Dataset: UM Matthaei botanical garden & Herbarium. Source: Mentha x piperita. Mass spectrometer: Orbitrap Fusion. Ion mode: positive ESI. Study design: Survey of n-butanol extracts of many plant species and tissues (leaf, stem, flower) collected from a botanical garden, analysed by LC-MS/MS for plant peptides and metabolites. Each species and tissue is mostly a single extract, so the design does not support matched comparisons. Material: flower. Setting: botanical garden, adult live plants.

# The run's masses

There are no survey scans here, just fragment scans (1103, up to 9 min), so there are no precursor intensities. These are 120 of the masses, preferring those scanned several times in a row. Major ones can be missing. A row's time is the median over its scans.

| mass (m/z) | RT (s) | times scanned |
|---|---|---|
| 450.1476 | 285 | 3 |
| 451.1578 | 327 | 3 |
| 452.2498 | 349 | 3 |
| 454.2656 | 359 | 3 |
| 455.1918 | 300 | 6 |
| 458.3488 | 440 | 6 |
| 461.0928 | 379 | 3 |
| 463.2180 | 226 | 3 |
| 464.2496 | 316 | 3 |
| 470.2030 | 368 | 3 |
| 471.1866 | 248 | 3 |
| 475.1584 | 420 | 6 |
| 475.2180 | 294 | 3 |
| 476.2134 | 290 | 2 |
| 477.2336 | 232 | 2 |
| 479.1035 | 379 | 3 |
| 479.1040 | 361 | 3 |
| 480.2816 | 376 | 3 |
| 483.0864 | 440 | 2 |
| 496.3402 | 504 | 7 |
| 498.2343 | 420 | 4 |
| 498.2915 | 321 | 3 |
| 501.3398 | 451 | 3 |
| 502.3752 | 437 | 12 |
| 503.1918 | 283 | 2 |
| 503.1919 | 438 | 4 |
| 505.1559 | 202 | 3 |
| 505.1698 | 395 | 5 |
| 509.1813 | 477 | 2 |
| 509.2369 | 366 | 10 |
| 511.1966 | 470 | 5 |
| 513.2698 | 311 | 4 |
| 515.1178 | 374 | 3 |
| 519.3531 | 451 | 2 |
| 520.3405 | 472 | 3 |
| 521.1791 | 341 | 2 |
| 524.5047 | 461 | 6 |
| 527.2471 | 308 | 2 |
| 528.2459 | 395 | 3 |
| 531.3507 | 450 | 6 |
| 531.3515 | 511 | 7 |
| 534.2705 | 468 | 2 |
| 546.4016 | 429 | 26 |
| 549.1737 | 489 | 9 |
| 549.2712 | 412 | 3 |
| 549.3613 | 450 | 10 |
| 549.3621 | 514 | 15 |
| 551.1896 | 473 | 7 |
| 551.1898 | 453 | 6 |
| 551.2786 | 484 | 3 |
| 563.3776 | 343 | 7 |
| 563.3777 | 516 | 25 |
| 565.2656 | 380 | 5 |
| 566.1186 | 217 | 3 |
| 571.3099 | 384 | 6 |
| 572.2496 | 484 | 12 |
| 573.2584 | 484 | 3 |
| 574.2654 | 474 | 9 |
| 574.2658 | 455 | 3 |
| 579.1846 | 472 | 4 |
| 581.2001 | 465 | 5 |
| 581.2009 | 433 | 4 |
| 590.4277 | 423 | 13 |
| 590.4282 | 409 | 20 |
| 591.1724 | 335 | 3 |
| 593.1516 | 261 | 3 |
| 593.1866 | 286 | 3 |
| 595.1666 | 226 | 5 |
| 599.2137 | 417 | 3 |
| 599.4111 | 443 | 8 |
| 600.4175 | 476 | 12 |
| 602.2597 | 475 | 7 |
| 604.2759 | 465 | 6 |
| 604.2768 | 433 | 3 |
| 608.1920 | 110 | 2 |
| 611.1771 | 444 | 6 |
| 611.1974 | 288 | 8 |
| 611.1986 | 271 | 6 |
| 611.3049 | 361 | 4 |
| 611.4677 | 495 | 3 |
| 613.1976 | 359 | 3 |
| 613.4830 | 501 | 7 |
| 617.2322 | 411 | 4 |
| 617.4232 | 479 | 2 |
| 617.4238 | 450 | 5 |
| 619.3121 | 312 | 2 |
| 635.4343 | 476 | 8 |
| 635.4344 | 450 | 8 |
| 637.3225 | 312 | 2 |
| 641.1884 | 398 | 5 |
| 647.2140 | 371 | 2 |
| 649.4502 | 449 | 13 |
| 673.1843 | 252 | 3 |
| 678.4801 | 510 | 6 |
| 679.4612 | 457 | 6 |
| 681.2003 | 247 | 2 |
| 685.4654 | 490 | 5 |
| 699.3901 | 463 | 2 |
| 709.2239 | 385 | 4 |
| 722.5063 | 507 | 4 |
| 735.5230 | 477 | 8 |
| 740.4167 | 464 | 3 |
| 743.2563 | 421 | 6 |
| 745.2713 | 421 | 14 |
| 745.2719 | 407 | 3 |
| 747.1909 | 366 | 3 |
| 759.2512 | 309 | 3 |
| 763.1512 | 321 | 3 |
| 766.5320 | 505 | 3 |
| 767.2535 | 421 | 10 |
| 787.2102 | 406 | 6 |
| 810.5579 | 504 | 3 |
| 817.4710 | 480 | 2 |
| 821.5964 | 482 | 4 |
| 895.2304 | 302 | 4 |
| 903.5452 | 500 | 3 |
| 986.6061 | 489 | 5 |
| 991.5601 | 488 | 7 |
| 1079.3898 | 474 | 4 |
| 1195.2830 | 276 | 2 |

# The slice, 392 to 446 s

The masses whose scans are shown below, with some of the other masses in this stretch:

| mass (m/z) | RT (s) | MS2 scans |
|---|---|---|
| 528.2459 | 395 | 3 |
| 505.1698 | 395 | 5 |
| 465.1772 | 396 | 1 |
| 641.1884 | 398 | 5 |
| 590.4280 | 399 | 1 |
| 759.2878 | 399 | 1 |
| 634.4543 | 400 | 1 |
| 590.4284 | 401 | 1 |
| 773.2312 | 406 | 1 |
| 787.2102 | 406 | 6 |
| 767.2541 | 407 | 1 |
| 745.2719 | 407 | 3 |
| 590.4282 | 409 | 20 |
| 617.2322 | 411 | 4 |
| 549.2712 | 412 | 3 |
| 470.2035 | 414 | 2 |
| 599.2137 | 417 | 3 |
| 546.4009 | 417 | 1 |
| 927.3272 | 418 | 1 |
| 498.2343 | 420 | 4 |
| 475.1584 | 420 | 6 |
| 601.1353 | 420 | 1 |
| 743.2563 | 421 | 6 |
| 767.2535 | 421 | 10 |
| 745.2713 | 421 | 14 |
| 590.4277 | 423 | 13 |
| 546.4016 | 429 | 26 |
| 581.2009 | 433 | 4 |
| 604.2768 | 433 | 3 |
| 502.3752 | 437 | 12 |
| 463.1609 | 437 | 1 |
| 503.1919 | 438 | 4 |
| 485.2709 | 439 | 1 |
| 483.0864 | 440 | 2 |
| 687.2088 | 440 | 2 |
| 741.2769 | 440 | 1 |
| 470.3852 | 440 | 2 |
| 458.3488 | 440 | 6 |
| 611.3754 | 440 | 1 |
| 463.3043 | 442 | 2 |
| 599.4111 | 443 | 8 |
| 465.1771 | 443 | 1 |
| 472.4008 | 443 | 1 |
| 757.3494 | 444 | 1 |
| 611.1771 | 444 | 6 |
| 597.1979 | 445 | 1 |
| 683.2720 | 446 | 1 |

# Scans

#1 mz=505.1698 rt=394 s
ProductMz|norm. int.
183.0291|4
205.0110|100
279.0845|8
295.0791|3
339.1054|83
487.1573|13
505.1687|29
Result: Formula candidates: C23H30NaO11+, score 0.56. The first would be C23H30O11 as [M+Na]+. Assuming C23H30NaO11+: assigned ions: 487.1573 C23H28NaO10+, 339.1054 C14H20NaO8+, 279.0845 C12H16NaO6+, 205.0110 C8H6NaO5+, 183.0291 C8H7O5+.

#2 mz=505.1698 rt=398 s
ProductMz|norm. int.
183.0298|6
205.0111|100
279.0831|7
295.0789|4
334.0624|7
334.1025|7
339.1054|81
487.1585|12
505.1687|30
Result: Formula candidates: C24H26N4NaO7+, score 0.10.

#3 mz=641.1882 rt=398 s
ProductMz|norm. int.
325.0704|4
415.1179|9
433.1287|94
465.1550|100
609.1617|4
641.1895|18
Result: Neutral losses: C6H8O6 to 465.1550. Formula candidates: C32H33O14+, score 0.66. The first would be C32H32O14 as [M+H]+. Assuming C32H33O14+: peaks explained: 465.1550 C26H25O8+, 433.1287 C25H21O7+, 415.1179 C25H19O6+, 325.0704 C18H13O6+.

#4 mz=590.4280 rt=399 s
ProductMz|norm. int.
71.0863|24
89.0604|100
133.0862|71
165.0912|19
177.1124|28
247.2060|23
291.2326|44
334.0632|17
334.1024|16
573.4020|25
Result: [M+NH4]+ of C31H56O9; a weak lead is CCCCCCCCCc1ccc(OCCOCCOCCOCCOCCOCCOCCOCCO)cc1 or something close to it. Estimated probability 0.53. Likely class: Phenol ethers.
Peak formulas, by exact mass: 573.4020: C31H57O9+ (loss of NH3); 291.2326: C19H31O2+; 247.2060: C17H27O+; 165.0912: C10H13O2+; 71.0863: C5H11+
Ranked candidates for C31H56O9 [M+NH4]+: CCCCCCCCCc1ccc(OCCOCCOCCOCCOCCOCCOCCOCCO)cc1 0.42; CCCCCCC(C)(C)c1ccc(OCCOCCOCCOCCOCCOCCOCCOCCO)cc1 0.07; CCC(C)CCC(CC)c1ccc(OCCOCCOCCOCCOCCOCCOCCOCCO)cc1 0.03; not listed 0.48

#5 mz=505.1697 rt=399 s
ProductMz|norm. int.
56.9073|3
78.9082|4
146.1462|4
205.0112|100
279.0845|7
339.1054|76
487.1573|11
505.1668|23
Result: Formula candidates: C23H30NaO11+, score 0.38.

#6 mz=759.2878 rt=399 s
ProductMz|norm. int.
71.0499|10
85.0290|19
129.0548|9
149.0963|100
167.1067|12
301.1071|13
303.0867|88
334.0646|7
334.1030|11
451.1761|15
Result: Small ions: 85.0290 C4H5O2+, 71.0499 C4H7O+. Formula candidates: C42H44N2NaO10+, score 0.13.

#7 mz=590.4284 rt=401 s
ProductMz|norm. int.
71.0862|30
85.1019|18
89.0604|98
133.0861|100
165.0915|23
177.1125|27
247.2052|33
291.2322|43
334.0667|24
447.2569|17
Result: [M+NH4]+ of C31H56O9; a weak lead is CCCCCCCCCc1ccc(OCCOCCOCCOCCOCCOCCOCCOCCO)cc1 or something close to it. Estimated probability 0.52. Likely class: Phenol ethers.
Peak formulas, by exact mass: 291.2322: C19H31O2+; 247.2052: C17H27O+; 165.0915: C10H13O2+; 85.1019: C6H13+; 71.0862: C5H11+
Ranked candidates for C31H56O9 [M+NH4]+: CCCCCCCCCc1ccc(OCCOCCOCCOCCOCCOCCOCCOCCO)cc1 0.42; CCCCCCC(C)(C)c1ccc(OCCOCCOCCOCCOCCOCCOCCOCCO)cc1 0.07; CCC(C)CCC(CC)c1ccc(OCCOCCOCCOCCOCCOCCOCCOCCO)cc1 0.03; not listed 0.48

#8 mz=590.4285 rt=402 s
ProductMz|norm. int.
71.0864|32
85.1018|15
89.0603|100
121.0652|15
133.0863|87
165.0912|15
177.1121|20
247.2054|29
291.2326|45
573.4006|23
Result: [M+NH4]+ of C31H56O9; a weak lead is CCCCCCCCCc1ccc(OCCOCCOCCOCCOCCOCCOCCOCCO)cc1 or something close to it. Estimated probability 0.52. Likely class: Phenol ethers.
Peak formulas, by exact mass: 573.4006: C31H57O9+ (loss of NH3); 291.2326: C19H31O2+; 247.2054: C17H27O+; 165.0912: C10H13O2+; 121.0652: C8H9O+; 85.1018: C6H13+; 71.0864: C5H11+
Ranked candidates for C31H56O9 [M+NH4]+: CCCCCCCCCc1ccc(OCCOCCOCCOCCOCCOCCOCCOCCO)cc1 0.42; CCCCCCC(C)(C)c1ccc(OCCOCCOCCOCCOCCOCCOCCOCCO)cc1 0.07; CCC(C)CCC(CC)c1ccc(OCCOCCOCCOCCOCCOCCOCCOCCO)cc1 0.03; not listed 0.48

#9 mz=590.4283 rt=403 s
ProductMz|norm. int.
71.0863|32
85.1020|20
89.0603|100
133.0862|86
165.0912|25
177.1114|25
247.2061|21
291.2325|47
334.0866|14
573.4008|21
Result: [M+NH4]+ of C31H56O9; a weak lead is CCCCCCCCCc1ccc(OCCOCCOCCOCCOCCOCCOCCOCCO)cc1 or something close to it. Estimated probability 0.53.
Peak formulas, by exact mass: 573.4008: C31H57O9+ (loss of NH3); 291.2325: C19H31O2+; 247.2061: C17H27O+; 165.0912: C10H13O2+; 85.1020: C6H13+; 71.0863: C5H11+
Ranked candidates for C31H56O9 [M+NH4]+: CCCCCCCCCc1ccc(OCCOCCOCCOCCOCCOCCOCCOCCO)cc1 0.42; CCCCCCC(C)(C)c1ccc(OCCOCCOCCOCCOCCOCCOCCOCCO)cc1 0.07; CCC(C)CCC(CC)c1ccc(OCCOCCOCCOCCOCCOCCOCCOCCO)cc1 0.03; not listed 0.48

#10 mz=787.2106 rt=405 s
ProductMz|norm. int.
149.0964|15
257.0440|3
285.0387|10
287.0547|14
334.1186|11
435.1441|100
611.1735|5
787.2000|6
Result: Ion C37H39O19+, likely [M+H]+ of C37H38O19; structure open. Estimated probability 0.73. Likely class: Flavonoids.
Peak formulas, by exact mass: 435.1441: C25H23O7+; 287.0547: C15H11O6+; 285.0387: C15H9O6+; 149.0964: C10H13O+

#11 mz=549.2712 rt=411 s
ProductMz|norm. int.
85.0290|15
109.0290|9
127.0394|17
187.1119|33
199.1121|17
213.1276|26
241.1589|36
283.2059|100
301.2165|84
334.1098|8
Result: Ion C29H41O10+, likely [M+H]+ of C29H40O10; structure open. Estimated probability 0.94. Likely class: Prenol lipids.
Peak formulas, by exact mass: 301.2165: C20H29O2+; 283.2059: C20H27O+; 241.1589: C17H21O+; 213.1276: C15H17O+; 199.1121: C14H15O+; 187.1119: C13H15O+; 127.0394: C6H7O3+; 109.0290: C6H5O2+; 85.0290: C4H5O2+

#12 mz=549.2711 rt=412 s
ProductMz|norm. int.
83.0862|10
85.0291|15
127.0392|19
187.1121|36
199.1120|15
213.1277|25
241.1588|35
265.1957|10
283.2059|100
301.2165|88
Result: Ion C29H41O10+, likely [M+H]+ of C29H40O10; structure open. Estimated probability 0.94.
Peak formulas, by exact mass: 301.2165: C20H29O2+; 283.2059: C20H27O+; 265.1957: C20H25+; 241.1588: C17H21O+; 213.1277: C15H17O+; 199.1120: C14H15O+; 187.1121: C13H15O+; 127.0392: C6H7O3+; 85.0291: C4H5O2+; 83.0862: C6H11+

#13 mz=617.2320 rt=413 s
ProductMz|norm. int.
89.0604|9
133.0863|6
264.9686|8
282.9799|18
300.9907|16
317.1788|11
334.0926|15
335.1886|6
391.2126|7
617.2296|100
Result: Small ions: 133.0863 C6H13O3+, 89.0604 C4H9O2+.

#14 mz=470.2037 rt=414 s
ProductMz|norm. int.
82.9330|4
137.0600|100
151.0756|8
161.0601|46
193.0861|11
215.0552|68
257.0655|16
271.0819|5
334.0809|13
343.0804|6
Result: No confident match or formula.

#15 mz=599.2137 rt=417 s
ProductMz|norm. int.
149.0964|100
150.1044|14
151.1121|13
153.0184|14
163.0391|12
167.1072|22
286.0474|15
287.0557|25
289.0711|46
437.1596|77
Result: Small ions: 151.1121 C10H15O+, 149.0964 C10H13O+.

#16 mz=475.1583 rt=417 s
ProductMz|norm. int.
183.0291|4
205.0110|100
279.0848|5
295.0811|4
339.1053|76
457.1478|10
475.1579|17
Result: Formula candidates: C22H28NaO10+, score 0.60. The first would be C22H28O10 as [M+Na]+. Assuming C22H28NaO10+: peaks explained: 457.1478 C22H26NaO9+, 339.1053 C14H20NaO8+, 279.0848 C12H16NaO6+, 205.0110 C8H6NaO5+.

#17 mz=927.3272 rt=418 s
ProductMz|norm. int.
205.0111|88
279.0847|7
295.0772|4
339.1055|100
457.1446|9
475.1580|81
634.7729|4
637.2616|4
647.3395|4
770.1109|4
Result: Tentative composition C44H56NaO20+. Estimated probability 0.61.
Peak formulas, by exact mass: 637.2616: C33H42NaO11+; 475.1580: C22H28NaO10+; 457.1446: C31H21O4+; 339.1055: C14H20NaO8+; 295.0772: C21H11O2+; 279.0847: C12H16NaO6+; 205.0111: C8H6NaO5+

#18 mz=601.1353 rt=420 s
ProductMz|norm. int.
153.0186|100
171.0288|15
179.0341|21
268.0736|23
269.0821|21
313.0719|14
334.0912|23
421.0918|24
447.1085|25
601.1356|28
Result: Ion C32H25O12+, likely [M+H]+ of C32H24O12; structure open. Estimated probability 0.90.
Peak formulas, by exact mass: 601.1356: precursor; 447.1085: C25H19O8+; 421.0918: C23H17O8+; 313.0719: C17H13O6+; 269.0821: C16H13O4+; 268.0736: C16H12O4+•; 179.0341: C9H7O4+; 171.0288: C7H7O5+; 153.0186: C7H5O4+

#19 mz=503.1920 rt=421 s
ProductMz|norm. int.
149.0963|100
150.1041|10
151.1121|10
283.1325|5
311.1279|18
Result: Tentative composition C26H31O10+. Estimated probability 0.51.
Peak formulas, by exact mass: 311.1279: C19H19O4+; 283.1325: C18H19O3+; 151.1121: C10H15O+; 150.1041: C10H14O+•; 149.0963: C10H13O+

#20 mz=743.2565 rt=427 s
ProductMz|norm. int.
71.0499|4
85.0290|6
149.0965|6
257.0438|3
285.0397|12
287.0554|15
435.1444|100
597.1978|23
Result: Neutral losses: C6H10O4 to 597.1978. Formula candidates: C37H43O16+, score 0.52. The first would be C37H42O16 as [M+H]+. Assuming C37H43O16+: assigned product ions: 597.1978 C31H33O12+, 435.1444 C25H23O7+, 287.0554 C15H11O6+, 285.0397 C15H9O6+, 149.0965 C10H13O+, 85.0290 C4H5O2+, 71.0499 C4H7O+.

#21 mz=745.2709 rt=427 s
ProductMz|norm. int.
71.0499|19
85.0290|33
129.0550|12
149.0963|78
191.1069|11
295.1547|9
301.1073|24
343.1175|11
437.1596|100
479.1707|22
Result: Ion C37H45O16+, likely [M+H]+ of C37H44O16; structure open. Estimated probability 0.85. Likely class: Flavonoids.
Peak formulas, by exact mass: 479.1707: C27H27O8+; 437.1596: C25H25O7+; 343.1175: C19H19O6+; 301.1073: C17H17O5+; 295.1547: C16H23O5+; 191.1069: C12H15O2+; 149.0963: C10H13O+; 129.0550: C6H9O3+; 85.0290: C4H5O2+; 71.0499: C4H7O+

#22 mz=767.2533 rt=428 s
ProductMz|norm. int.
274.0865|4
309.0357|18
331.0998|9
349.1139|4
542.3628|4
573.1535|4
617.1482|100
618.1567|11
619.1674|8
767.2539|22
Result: Appears at about the same time as scan 21, and together they fit one molecule, C37H44O16, as [M+H]+ there and [M+Na]+ here. So this ion is probably C37H44NaO16+.
Peak formulas, by exact mass: 767.2539: precursor; 617.1482: C27H30NaO15+; 331.0998: C12H20NaO9+

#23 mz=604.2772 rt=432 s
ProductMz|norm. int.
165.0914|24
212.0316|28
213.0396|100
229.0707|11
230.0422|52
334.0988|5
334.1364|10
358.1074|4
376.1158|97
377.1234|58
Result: Formula candidates: C31H42NO11+, score 0.14.

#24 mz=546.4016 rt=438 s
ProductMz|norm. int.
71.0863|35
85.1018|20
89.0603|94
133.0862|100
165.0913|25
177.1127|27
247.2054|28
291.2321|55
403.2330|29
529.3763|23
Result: [M+NH4]+ of C29H52O8; a weak lead is CCCCCCCCCc1ccc(OCCOCCOCCOCCOCCOCCOCCO)cc1 or something close to it. Estimated probability 0.52. Likely class: Benzene and substituted derivatives.
Peak formulas, by exact mass: 529.3763: C29H53O8+ (loss of NH3); 403.2330: C20H35O8+; 291.2321: C19H31O2+; 247.2054: C17H27O+; 165.0913: C10H13O2+; 85.1018: C6H13+; 71.0863: C5H11+
Ranked candidates for C29H52O8 [M+NH4]+: CCCCCCCCCc1ccc(OCCOCCOCCOCCOCCOCCOCCO)cc1 0.22; CCCCCCC(C)(C)c1ccc(OCCOCCOCCOCCOCCOCCOCCO)cc1 0.18; not listed 0.60

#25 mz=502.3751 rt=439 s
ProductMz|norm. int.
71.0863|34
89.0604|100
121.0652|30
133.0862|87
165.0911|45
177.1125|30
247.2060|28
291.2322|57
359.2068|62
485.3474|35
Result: Ion C27H52NO7+, likely [M+NH4]+ of C27H48O7; structure open. Estimated probability 0.98. Likely class: Benzene and substituted derivatives.
Peak formulas, by exact mass: 485.3474: C27H49O7+ (loss of NH3); 359.2068: C18H31O7+; 247.2060: C17H27O+; 165.0911: C10H13O2+; 121.0652: C8H9O+; 71.0863: C5H11+
Ranked candidates for C27H48O7 [M+NH4]+: CCCCCCC(C)(C)c1ccc(OCCOCCOCCOCCOCCOCCO)cc1 0.21; CCCCCCCCCc1ccc(OCCOCCOCCOCCOCCOCCO)cc1 0.14; not listed 0.65

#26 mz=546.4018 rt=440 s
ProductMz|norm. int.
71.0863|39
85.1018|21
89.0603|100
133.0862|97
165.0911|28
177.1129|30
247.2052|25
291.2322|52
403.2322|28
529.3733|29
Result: [M+NH4]+ of C29H52O8; a weak lead is CCCCCCCCCc1ccc(OCCOCCOCCOCCOCCOCCOCCO)cc1 or something close to it. Estimated probability 0.52. Likely class: Benzene and substituted derivatives.
Peak formulas, by exact mass: 529.3733: C29H53O8+ (loss of NH3); 403.2322: C20H35O8+; 291.2322: C19H31O2+; 247.2052: C17H27O+; 165.0911: C10H13O2+; 85.1018: C6H13+; 71.0863: C5H11+
Ranked candidates for C29H52O8 [M+NH4]+: CCCCCCCCCc1ccc(OCCOCCOCCOCCOCCOCCOCCO)cc1 0.22; CCCCCCC(C)(C)c1ccc(OCCOCCOCCOCCOCCOCCOCCO)cc1 0.18; not listed 0.60

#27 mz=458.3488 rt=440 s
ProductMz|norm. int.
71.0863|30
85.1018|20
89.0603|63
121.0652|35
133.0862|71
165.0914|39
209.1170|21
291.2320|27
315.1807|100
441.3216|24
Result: Ion C25H48NO6+, likely [M+NH4]+ of C25H44O6; structure open. Estimated probability 0.98.
Peak formulas, by exact mass: 441.3216: C25H45O6+ (loss of NH3); 315.1807: C16H27O6+; 209.1170: C12H17O3+; 165.0914: C10H13O2+; 121.0652: C8H9O+; 85.1018: C6H13+; 71.0863: C5H11+
Ranked candidates for C25H44O6 [M+NH4]+: CCCCCCC(C)(C)c1ccc(OCCOCCOCCOCCOCCO)cc1 0.28; CCCCCCCCCc1ccc(OCCOCCOCCOCCOCCO)cc1 0.14; not listed 0.58

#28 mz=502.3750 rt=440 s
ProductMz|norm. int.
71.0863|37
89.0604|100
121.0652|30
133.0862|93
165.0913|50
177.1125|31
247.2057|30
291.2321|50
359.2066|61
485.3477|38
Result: Ion C27H52NO7+, likely [M+NH4]+ of C27H48O7; structure open. Estimated probability 0.98. Likely class: Benzene and substituted derivatives.
Peak formulas, by exact mass: 485.3477: C27H49O7+ (loss of NH3); 359.2066: C18H31O7+; 247.2057: C17H27O+; 165.0913: C10H13O2+; 121.0652: C8H9O+; 71.0863: C5H11+
Ranked candidates for C27H48O7 [M+NH4]+: CCCCCCC(C)(C)c1ccc(OCCOCCOCCOCCOCCOCCO)cc1 0.21; CCCCCCCCCc1ccc(OCCOCCOCCOCCOCCOCCO)cc1 0.14; not listed 0.65

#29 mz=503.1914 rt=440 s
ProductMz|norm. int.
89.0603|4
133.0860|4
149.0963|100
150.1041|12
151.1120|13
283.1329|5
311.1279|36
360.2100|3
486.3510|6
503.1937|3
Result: Tentative composition C26H31O10+. Estimated probability 0.51.
Peak formulas, by exact mass: 503.1937: precursor; 311.1279: C19H19O4+; 283.1329: C18H19O3+; 151.1120: C10H15O+; 150.1041: C10H14O+•; 149.0963: C10H13O+; 89.0603: C4H9O2+

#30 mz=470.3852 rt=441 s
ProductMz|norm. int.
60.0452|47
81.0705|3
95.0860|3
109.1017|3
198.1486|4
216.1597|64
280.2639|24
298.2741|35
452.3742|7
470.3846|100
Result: Tentatively the lipid Cer 27:2;O4 (C27H51NO5, [M+H]+). Estimated probability 0.57.
Peak formulas, by exact mass: 470.3846: precursor; 452.3742: C27H50NO4+ (loss of H2O); 298.2741: C18H36NO2+; 280.2639: C18H34NO+; 216.1597: C11H22NO3+; 198.1486: C11H20NO2+; 109.1017: C8H13+; 95.0860: C7H11+; 81.0705: C6H9+; 60.0452: C2H6NO+

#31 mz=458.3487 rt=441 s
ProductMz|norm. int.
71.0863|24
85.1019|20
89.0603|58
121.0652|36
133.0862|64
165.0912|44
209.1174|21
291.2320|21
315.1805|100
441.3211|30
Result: Ion C25H48NO6+, likely [M+NH4]+ of C25H44O6; structure open. Estimated probability 0.99.
Peak formulas, by exact mass: 441.3211: C25H45O6+ (loss of NH3); 315.1805: C16H27O6+; 209.1174: C12H17O3+; 165.0912: C10H13O2+; 121.0652: C8H9O+; 85.1019: C6H13+; 71.0863: C5H11+
Ranked candidates for C25H44O6 [M+NH4]+: CCCCCCC(C)(C)c1ccc(OCCOCCOCCOCCOCCO)cc1 0.28; CCCCCCCCCc1ccc(OCCOCCOCCOCCOCCO)cc1 0.14; not listed 0.58

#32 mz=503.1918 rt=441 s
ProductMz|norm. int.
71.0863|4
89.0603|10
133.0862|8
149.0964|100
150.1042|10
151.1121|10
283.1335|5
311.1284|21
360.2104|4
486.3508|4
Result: Tentative composition C26H31O10+. Estimated probability 0.51.
Peak formulas, by exact mass: 311.1284: C19H19O4+; 283.1335: C18H19O3+; 151.1121: C10H15O+; 149.0964: C10H13O+; 133.0862: C6H13O3+; 89.0603: C4H9O2+; 71.0863: C5H11+

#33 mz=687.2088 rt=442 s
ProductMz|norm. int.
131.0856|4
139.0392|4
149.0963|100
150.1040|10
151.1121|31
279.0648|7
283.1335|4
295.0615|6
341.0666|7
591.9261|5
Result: Small ions: 151.1121 C10H15O+. Formula candidates: C25H39N2O20+, score 0.27.

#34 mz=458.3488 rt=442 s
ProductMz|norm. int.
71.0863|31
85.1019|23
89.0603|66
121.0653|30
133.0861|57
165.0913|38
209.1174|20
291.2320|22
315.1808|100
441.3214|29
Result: Ion C25H48NO6+, likely [M+NH4]+ of C25H44O6; structure open. Estimated probability 0.98. Likely class: Benzene and substituted derivatives.
Peak formulas, by exact mass: 441.3214: C25H45O6+ (loss of NH3); 315.1808: C16H27O6+; 209.1174: C12H17O3+; 165.0913: C10H13O2+; 121.0653: C8H9O+; 85.1019: C6H13+; 71.0863: C5H11+
Ranked candidates for C25H44O6 [M+NH4]+: CCCCCCC(C)(C)c1ccc(OCCOCCOCCOCCOCCO)cc1 0.28; CCCCCCCCCc1ccc(OCCOCCOCCOCCOCCO)cc1 0.14; not listed 0.58

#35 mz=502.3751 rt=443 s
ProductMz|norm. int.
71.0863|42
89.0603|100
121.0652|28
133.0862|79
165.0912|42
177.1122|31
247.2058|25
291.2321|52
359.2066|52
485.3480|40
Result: Ion C27H52NO7+, likely [M+NH4]+ of C27H48O7; structure open. Estimated probability 0.97. Likely class: Benzene and substituted derivatives.
Peak formulas, by exact mass: 485.3480: C27H49O7+ (loss of NH3); 359.2066: C18H31O7+; 247.2058: C17H27O+; 165.0912: C10H13O2+; 121.0652: C8H9O+; 71.0863: C5H11+
Ranked candidates for C27H48O7 [M+NH4]+: CCCCCCC(C)(C)c1ccc(OCCOCCOCCOCCOCCOCCO)cc1 0.21; CCCCCCCCCc1ccc(OCCOCCOCCOCCOCCOCCO)cc1 0.14; not listed 0.65

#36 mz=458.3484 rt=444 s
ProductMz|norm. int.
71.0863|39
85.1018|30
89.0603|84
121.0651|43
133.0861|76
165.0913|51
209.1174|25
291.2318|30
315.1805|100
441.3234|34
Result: Ion C25H48NO6+, likely [M+NH4]+ of C25H44O6; structure open. Estimated probability 0.98. Likely class: Benzene and substituted derivatives.
Peak formulas, by exact mass: 441.3234: C25H45O6+ (loss of NH3); 315.1805: C16H27O6+; 209.1174: C12H17O3+; 165.0913: C10H13O2+; 121.0651: C8H9O+; 85.1018: C6H13+; 71.0863: C5H11+
Ranked candidates for C25H44O6 [M+NH4]+: CCCCCCC(C)(C)c1ccc(OCCOCCOCCOCCOCCO)cc1 0.28; CCCCCCCCCc1ccc(OCCOCCOCCOCCOCCO)cc1 0.14; not listed 0.58

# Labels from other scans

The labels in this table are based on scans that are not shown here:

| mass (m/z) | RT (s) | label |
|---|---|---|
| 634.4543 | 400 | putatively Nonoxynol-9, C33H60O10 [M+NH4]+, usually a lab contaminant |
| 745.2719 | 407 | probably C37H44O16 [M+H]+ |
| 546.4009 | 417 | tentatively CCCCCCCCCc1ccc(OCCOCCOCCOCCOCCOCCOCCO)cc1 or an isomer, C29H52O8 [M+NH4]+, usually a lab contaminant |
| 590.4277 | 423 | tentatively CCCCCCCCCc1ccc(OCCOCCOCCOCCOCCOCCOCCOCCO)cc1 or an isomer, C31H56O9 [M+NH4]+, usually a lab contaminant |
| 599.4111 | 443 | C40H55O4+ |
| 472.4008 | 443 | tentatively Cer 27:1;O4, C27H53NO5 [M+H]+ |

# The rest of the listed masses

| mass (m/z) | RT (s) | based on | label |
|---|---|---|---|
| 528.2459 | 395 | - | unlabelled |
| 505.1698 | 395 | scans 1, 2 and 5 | unlabelled |
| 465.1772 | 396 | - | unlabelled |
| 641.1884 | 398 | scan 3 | unlabelled |
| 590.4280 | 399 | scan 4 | tentatively CCCCCCCCCc1ccc(OCCOCCOCCOCCOCCOCCOCCOCCO)cc1 or an isomer, C31H56O9 [M+NH4]+, usually a lab contaminant |
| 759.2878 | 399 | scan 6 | unlabelled |
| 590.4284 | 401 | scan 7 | tentatively CCCCCCCCCc1ccc(OCCOCCOCCOCCOCCOCCOCCOCCO)cc1 or an isomer, C31H56O9 [M+NH4]+, usually a lab contaminant |
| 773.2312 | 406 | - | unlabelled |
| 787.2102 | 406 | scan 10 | probably C37H38O19 [M+H]+ |
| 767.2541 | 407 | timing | probably [M+Na]+ of the molecule that gives 745.2719 (C37H44O16) |
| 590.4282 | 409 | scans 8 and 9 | tentatively CCCCCCCCCc1ccc(OCCOCCOCCOCCOCCOCCOCCOCCO)cc1 or an isomer, C31H56O9 [M+NH4]+, usually a lab contaminant |
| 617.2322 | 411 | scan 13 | unlabelled |
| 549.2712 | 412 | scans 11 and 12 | probably C29H40O10 [M+H]+ |
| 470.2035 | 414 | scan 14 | unlabelled |
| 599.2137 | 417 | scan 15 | unlabelled |
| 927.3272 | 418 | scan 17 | tentatively C44H56NaO20+ |
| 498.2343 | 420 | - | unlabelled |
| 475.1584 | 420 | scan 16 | unlabelled |
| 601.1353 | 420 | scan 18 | probably C32H24O12 [M+H]+ |
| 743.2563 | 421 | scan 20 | unlabelled |
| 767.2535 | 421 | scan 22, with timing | probably [M+Na]+ of the molecule that gives 745.2713 (C37H44O16) |
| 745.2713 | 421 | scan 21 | probably C37H44O16 [M+H]+ |
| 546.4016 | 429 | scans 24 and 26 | tentatively CCCCCCCCCc1ccc(OCCOCCOCCOCCOCCOCCOCCO)cc1 or an isomer, C29H52O8 [M+NH4]+, usually a lab contaminant |
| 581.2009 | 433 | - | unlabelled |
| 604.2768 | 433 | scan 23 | unlabelled |
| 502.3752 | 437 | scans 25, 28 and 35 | probably C27H48O7 [M+NH4]+, in a PEG-type series, so probably a contaminant |
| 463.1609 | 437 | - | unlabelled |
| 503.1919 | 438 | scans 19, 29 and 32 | tentatively C26H31O10+ |
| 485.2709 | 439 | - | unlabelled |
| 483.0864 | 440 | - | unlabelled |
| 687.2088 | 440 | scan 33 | unlabelled |
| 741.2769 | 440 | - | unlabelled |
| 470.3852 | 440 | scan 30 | tentatively Cer 27:2;O4, C27H51NO5 [M+H]+ |
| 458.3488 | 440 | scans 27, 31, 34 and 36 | probably C25H44O6 [M+NH4]+, in a PEG-type series, so probably a contaminant |
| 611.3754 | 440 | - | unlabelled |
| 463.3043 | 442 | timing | probably [M+Na]+ of the molecule that gives 458.3488 (C25H44O6), in a PEG-type series, so probably a contaminant |
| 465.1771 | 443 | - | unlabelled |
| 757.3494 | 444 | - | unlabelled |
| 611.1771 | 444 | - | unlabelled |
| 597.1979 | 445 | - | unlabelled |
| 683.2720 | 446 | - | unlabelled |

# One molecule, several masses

- At 407 s, 2 masses probably come from one molecule, C37H44O16: 745.2719 [M+H]+ and 767.2541 [M+Na]+.
- At 421 s, 2 masses probably come from one molecule, C37H44O16: 745.2713 [M+H]+ and 767.2535 [M+Na]+.
- At 440 s, 2 masses probably come from one molecule, C25H44O6, in a PEG-type series, so probably a contaminant: 458.3488 [M+NH4]+ and 463.3043 [M+Na]+.